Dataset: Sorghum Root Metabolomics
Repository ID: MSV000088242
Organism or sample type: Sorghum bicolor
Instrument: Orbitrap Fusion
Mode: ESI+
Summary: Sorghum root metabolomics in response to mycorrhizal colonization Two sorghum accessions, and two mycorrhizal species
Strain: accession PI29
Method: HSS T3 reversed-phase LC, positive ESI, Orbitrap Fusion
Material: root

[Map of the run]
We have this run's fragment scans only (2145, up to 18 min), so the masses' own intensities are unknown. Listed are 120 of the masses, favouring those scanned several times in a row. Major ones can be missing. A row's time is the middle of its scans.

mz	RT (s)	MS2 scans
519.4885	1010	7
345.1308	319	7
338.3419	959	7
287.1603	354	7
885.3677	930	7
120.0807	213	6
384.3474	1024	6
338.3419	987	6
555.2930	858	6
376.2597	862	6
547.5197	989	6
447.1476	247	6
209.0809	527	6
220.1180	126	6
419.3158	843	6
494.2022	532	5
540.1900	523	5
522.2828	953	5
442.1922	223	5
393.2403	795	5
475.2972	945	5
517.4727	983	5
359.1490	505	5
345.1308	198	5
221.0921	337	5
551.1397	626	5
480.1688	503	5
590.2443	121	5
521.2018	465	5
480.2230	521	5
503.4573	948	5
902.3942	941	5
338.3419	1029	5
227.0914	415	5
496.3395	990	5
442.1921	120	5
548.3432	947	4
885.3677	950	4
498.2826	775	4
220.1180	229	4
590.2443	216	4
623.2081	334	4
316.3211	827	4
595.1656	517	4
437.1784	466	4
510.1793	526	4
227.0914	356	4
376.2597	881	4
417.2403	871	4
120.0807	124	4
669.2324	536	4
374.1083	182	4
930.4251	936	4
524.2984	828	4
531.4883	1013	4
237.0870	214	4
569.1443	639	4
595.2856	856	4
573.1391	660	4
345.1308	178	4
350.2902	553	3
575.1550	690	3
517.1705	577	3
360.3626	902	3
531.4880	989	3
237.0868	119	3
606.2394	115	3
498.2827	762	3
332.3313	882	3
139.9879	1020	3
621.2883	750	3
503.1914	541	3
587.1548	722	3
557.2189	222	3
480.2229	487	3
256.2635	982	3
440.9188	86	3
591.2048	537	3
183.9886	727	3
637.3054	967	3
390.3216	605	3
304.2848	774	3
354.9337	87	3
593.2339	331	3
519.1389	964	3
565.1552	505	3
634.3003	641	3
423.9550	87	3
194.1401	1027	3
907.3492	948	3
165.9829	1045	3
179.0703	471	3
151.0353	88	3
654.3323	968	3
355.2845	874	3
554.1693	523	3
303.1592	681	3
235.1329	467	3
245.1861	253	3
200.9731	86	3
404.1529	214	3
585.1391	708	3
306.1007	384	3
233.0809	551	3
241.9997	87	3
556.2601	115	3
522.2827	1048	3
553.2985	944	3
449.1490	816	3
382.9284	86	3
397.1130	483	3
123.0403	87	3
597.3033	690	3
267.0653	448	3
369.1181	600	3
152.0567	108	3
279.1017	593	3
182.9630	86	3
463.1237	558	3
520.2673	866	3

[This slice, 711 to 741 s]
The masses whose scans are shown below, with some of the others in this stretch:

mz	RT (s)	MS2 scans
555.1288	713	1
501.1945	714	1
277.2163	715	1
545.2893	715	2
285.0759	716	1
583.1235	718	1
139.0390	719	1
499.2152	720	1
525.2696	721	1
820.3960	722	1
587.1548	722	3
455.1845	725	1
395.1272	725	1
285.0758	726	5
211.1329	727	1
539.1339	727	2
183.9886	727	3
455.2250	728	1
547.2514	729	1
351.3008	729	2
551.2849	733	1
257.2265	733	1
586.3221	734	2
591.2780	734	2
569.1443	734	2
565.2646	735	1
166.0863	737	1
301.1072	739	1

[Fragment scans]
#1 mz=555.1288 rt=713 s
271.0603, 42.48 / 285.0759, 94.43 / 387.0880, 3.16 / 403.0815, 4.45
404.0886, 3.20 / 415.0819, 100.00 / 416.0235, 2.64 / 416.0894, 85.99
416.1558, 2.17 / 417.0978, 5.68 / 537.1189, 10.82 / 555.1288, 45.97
Best ion formula, uncertain: C31H23O10+. This scan alone may not settle the call.

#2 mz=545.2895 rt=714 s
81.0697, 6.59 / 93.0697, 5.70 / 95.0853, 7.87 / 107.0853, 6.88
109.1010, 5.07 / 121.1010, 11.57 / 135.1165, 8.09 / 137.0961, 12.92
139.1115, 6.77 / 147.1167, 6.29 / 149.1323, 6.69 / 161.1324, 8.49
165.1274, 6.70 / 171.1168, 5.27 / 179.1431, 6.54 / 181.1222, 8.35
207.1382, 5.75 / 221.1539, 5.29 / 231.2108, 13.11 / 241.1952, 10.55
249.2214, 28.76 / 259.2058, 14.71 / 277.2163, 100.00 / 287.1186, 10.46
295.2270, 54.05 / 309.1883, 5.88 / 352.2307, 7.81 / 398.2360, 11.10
Best ion formula, uncertain: C26H45N2O8S+.

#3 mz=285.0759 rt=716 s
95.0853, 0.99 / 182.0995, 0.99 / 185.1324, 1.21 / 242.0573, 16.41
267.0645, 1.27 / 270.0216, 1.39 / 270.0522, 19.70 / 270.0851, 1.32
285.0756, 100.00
Ion formula C16H13O5+; adduct and structure open. Confidence 1.00.
Peak assignments:
- 242.0573: C14H10O4+•
- 267.0645: C16H11O4+ (loss of H2O)
- 270.0522: C15H10O5+•
- 285.0756: C16H13O5+ (precursor)

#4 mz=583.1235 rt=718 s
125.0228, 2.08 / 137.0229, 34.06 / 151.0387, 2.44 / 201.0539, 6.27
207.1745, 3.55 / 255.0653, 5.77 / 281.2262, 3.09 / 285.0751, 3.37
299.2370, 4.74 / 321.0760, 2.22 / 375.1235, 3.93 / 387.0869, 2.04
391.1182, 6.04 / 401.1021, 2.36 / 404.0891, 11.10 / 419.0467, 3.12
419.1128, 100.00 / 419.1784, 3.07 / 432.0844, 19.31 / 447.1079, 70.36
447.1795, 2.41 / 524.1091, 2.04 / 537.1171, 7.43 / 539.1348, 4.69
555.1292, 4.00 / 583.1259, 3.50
Best ion formula, uncertain: C32H23O11+.

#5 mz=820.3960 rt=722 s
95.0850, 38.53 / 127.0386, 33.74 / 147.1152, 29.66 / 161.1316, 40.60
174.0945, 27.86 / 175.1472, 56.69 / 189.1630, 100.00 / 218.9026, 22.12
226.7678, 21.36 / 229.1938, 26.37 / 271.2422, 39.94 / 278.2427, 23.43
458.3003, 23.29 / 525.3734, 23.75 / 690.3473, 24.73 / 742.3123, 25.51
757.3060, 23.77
Fragments with one fitting formula: 161.1316 C12H17+, 127.0386 C6H7O3+, 95.0850 C7H11+. No formula scored well. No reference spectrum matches.

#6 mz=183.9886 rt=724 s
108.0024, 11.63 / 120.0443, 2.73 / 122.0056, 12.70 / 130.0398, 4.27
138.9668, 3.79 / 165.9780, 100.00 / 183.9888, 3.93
[M+H]+ of C7H5NOS2; best candidate, uncertain: 2-hydroxysulfanyl-1,3-benzothiazole, OSc1nc2ccccc2s1. Confidence 0.59.
Chance of each structure for C7H5NOS2 [M+H]+:
- 2-hydroxysulfanyl-1,3-benzothiazole, OSc1nc2ccccc2s1, p=59%
- not listed, p=41%
Peak assignments:
- 108.0024: C6H4S+•
- 122.0056: C6H4NS+ (loss of CH2OS)
- 165.9780: C7H4NS2+ (loss of H2O)
- 183.9888: C7H6NOS2+ (precursor)

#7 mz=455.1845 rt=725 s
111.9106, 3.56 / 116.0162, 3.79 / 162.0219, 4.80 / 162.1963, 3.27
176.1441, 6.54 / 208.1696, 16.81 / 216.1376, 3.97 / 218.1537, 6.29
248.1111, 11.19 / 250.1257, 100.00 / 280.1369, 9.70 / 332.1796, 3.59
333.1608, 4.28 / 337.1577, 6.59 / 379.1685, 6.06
Best ion formula, uncertain: C21H31N2O7S+. Confidence 0.66.
Chance of each structure for C21H30N2O7S [M+H]+:
- CCc1cccc(C)c1N(C(=O)CSCC(NC(=O)CC(=O)O)C(=O)O)C(C)COC, p=48%
- not listed, p=52%
Peak assignments:
- 162.0219: C5H8NO3S+
- 208.1696: C13H22NO+
- 218.1537: C14H20NO+
- 248.1111: C10H18NO6+
- 250.1257: C14H20NOS+
- 337.1577: C17H25N2O3S+
- 379.1685: C19H27N2O4S+ (loss of C2H4O3)

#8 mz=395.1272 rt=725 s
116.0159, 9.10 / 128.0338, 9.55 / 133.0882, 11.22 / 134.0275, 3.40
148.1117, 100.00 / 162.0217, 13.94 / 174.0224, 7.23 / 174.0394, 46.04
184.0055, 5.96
Formula candidates: C18H23N2O6S+, score 0.69. Top candidate: [M+H]+ of C18H22N2O6S. Assuming C18H23N2O6S+: fragment formulas: 184.0055 C7H6NO3S+, 174.0394 C6H8NO5+, 162.0217 C5H8NO3S+, 148.1117 C10H14N+, 128.0338 C5H6NO3+, 116.0159 C4H6NOS+. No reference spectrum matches.

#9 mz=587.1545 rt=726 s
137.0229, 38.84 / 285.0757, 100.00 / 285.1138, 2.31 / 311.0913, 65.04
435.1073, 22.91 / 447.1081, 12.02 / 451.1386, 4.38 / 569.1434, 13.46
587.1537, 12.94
Best ion formula, uncertain: C32H27O11+. Confidence 0.83.
Peak assignments:
- 137.0229: C7H5O3+
- 285.0757: C16H13O5+
- 311.0913: C18H15O5+
- 435.1073: C24H19O8+
- 451.1386: C25H23O8+
- 569.1434: C32H25O10+ (loss of H2O)
- 587.1537: C32H27O11+ (precursor)

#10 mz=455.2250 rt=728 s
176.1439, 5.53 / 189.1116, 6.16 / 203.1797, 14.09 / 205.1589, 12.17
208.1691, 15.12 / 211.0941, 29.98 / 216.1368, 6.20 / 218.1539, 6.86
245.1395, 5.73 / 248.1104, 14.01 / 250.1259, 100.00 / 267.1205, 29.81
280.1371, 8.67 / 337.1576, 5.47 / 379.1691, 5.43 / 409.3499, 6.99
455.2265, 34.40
Best ion formula, uncertain: C21H36NaO9+. This scan alone may not settle the call. Some main peaks are unassigned, so the spectrum may be mixed.

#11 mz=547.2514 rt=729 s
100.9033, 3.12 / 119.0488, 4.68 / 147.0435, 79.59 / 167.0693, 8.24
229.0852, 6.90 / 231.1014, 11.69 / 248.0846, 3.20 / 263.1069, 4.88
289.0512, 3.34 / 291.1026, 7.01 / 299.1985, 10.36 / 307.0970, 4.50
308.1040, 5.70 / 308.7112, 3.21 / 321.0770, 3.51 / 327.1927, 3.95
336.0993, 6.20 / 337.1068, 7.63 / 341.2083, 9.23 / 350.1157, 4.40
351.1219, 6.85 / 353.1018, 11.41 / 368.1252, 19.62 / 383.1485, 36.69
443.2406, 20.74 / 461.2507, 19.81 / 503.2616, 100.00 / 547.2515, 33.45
C27H40NaO10+; most likely C27H40O10 as [M+Na]+. No structure assigned.

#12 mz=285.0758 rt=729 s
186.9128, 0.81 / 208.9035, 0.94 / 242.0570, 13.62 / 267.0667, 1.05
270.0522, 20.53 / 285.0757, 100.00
Ion formula C16H13O5+; adduct and structure open. Confidence 1.00.
Peak assignments:
- 242.0570: C14H10O4+•
- 270.0522: C15H10O5+•
- 285.0757: C16H13O5+ (precursor)

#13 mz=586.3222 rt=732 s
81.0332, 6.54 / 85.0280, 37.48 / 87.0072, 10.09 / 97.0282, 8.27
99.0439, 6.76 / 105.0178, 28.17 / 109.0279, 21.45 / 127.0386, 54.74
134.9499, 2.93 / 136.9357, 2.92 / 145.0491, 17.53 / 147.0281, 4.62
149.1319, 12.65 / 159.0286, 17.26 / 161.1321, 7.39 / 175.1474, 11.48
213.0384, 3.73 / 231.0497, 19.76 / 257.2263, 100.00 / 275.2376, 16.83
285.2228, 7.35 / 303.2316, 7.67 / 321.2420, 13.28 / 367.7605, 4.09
C29H48NO11+; most likely C29H44O11 as [M+NH4]+. No structure assigned. Confidence 0.97.
Peak assignments:
- 81.0332: C5H5O+
- 85.0280: C4H5O2+
- 87.0072: C3H3O3+
- 97.0282: C5H5O2+
- 99.0439: C5H7O2+
- 105.0178: C3H5O4+
- 109.0279: C6H5O2+
- 127.0386: C6H7O3+
- 145.0491: C6H9O4+
- 147.0281: C5H7O5+
- 149.1319: C11H17+
- 159.0286: C6H7O5+
- 161.1321: C12H17+
- 175.1474: C13H19+
- 231.0497: C9H11O7+
- 257.2263: C19H29+
- 303.2316: C20H31O2+
- 321.2420: C20H33O3+

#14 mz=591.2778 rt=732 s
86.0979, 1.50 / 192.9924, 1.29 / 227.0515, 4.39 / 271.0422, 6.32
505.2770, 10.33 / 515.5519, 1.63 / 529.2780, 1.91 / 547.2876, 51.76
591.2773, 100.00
Comes out with scan 13, and the two masses fit one molecule, C29H44O11, as [M+NH4]+ there and [M+Na]+ here. The ion is then C29H44NaO11+.
Peak assignments:
- 227.0515: C8H12NaO6+
- 271.0422: C9H12NaO8+
- 547.2876: C28H44NaO9+ (loss of CO2)
- 591.2773: C29H44NaO11+ (precursor)

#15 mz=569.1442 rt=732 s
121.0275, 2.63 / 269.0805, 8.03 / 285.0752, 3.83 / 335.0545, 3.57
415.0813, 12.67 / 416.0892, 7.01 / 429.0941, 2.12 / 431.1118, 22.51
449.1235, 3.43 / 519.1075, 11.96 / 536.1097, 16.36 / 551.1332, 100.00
C32H25O10+; most likely C32H24O10 as [M+H]+. No structure assigned. Confidence 0.83.
Peak assignments:
- 269.0805: C16H13O4+
- 431.1118: C25H19O7+
- 536.1097: C31H20O9+•
- 551.1332: C32H23O9+ (loss of H2O)

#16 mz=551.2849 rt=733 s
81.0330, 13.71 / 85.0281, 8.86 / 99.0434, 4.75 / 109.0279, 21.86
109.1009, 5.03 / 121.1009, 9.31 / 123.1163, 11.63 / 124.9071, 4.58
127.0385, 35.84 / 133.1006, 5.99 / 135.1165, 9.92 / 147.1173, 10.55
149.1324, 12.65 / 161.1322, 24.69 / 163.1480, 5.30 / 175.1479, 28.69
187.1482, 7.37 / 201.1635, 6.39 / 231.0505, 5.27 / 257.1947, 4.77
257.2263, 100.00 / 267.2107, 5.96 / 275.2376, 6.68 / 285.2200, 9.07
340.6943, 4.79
Elutes with scan 13, and the two masses fit one molecule, C29H44O11, as [M+NH4]+ there and [M+H-H2O]+ here. Without that clue: Tentatively C=C1CC23CCC4C(C)(C(=O)OC5OC(COC(=O)CC(=O)O)C(O)C(O)C5O)CCCC4(C)C2CCC1C3 or a related isomer (C29H42O10, [M+H]+). Confidence 0.50. Class: Prenol lipids.
Chance of each structure for C29H42O10 [M+H]+:
- C=C1CC23CCC4C(C)(C(=O)OC5OC(COC(=O)CC(=O)O)C(O)C(O)C5O)CCCC4(C)C2CCC1C3, p=28%
- C=C1CC23CCC4C(C)(C(=O)OC5OC(CO)C(O)C(O)C5OC(=O)CC(=O)O)CCCC4(C)C2CCC1C3, p=4%
- not listed, p=68%
Peak assignments:
- 81.0330: C5H5O+
- 85.0281: C4H5O2+
- 99.0434: C5H7O2+
- 109.0279: C6H5O2+
- 109.1009: C8H13+
- 121.1009: C9H13+
- 123.1163: C9H15+
- 127.0385: C6H7O3+
- 133.1006: C10H13+
- 135.1165: C10H15+
- 147.1173: C11H15+
- 149.1324: C11H17+
- 161.1322: C12H17+
- 163.1480: C12H19+
- 175.1479: C13H19+
- 187.1482: C14H19+
- 201.1635: C15H21+
- 257.2263: C19H29+
- 267.2107: C20H27+
- 285.2200: C20H29O+

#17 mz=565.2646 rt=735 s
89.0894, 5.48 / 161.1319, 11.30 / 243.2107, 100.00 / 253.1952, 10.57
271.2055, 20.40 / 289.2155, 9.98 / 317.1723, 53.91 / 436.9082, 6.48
Best ion formula, uncertain: C29H41O11+. Confidence 0.74.
Peak assignments:
- 161.1319: C12H17+
- 243.2107: C18H27+
- 253.1952: C19H25+
- 271.2055: C19H27O+
- 289.2155: C19H29O2+

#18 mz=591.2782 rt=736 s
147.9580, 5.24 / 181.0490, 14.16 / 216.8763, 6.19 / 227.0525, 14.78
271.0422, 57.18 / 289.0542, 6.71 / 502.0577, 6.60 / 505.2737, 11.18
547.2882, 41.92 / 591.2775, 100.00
Elutes with scan 13, and the two masses fit one molecule, C29H44O11, as [M+NH4]+ there and [M+Na]+ here. The ion is then C29H44NaO11+.
Peak assignments:
- 181.0490: C9H9O4+
- 227.0525: C8H12NaO6+
- 271.0422: C9H12NaO8+
- 289.0542: C11H13O9+
- 591.2775: C29H44NaO11+ (precursor)

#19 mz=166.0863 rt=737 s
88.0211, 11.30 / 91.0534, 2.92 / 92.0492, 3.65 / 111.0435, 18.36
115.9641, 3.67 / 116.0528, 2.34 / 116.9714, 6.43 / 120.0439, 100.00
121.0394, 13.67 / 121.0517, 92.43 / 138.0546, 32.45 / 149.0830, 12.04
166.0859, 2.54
[M+H]+ of C9H11NO2; best candidate, uncertain: (NE)-N-[(4-ethoxyphenyl)methylidene]hydroxylamine, CCOc1ccc(C=NO)cc1. Confidence 0.68.
Chance of each structure for C9H11NO2 [M+H]+:
- (NE)-N-[(4-ethoxyphenyl)methylidene]hydroxylamine, CCOc1ccc(C=NO)cc1, p=68%
- 4-(1-oxidoazetidin-1-ium-1-yl)phenol, [O-][N+]1(c2ccc(O)cc2)CCC1, p=5%
- not listed, p=27%
Peak assignments:
- 111.0435: C6H7O2+ (loss of C3H5N)
- 120.0439: C7H6NO+ (loss of C2H6O)
- 121.0517: C7H7NO+•
- 138.0546: C7H8NO2+ (loss of C2H4)
- 149.0830: C9H11NO+•
- 166.0859: C9H12NO2+ (precursor)

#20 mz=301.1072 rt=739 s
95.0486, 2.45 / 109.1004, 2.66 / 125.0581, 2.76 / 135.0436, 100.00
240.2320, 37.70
C17H17O5+; most likely C17H16O5 as [M+H]+. No structure assigned. Confidence 0.72.
Peak assignments:
- 135.0436: C8H7O2+

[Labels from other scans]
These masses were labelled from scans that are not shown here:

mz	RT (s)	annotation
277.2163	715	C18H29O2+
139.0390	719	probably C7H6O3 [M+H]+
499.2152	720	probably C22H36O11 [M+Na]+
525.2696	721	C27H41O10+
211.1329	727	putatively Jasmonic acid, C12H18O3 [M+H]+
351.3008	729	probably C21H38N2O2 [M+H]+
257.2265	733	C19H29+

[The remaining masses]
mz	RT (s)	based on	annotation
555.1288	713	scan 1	tentatively C31H23O10+
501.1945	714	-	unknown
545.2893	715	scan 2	tentatively C26H45N2O8S+
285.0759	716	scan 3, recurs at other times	C16H13O5+ (perhaps background, or a peak's tail)
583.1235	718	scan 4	tentatively C32H23O11+
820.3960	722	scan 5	unknown
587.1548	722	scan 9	tentatively C32H27O11+
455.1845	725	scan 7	tentatively C21H31N2O7S+
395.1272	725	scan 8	unknown
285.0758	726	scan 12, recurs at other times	C16H13O5+ (perhaps background, or a peak's tail)
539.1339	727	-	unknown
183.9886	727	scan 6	tentatively 2-hydroxysulfanyl-1,3-benzothiazole, C7H5NOS2 [M+H]+, usually a lab contaminant
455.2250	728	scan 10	tentatively C21H36NaO9+ (the spectrum may be mixed)
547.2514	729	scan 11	probably C27H40O10 [M+Na]+
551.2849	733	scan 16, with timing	tentatively C=C1CC23CCC4C(C)(C(=O)OC5OC(COC(=O)CC(=O)O)C(O)C(O)C5O)CCCC4(C)C2CCC1C3 or an isomer, C29H42O10 [M+H]+, though it may just be [M+H-H2O]+ of the molecule that gives 586.3221 (C29H44O11)
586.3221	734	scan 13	probably C29H44O11 [M+NH4]+
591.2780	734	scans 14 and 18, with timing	probably [M+Na]+ of the molecule that gives 586.3221 (C29H44O11)
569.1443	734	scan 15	probably C32H24O10 [M+H]+
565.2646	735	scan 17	tentatively C29H41O11+
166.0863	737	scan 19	tentatively (NE)-N-[(4-ethoxyphenyl)methylidene]hydroxylamine, C9H11NO2 [M+H]+
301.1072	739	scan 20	probably C17H16O5 [M+H]+

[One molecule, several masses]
- At 734 s, 2 masses probably come from one molecule, C29H44O11: 586.3221 [M+NH4]+ and 591.2780 [M+Na]+.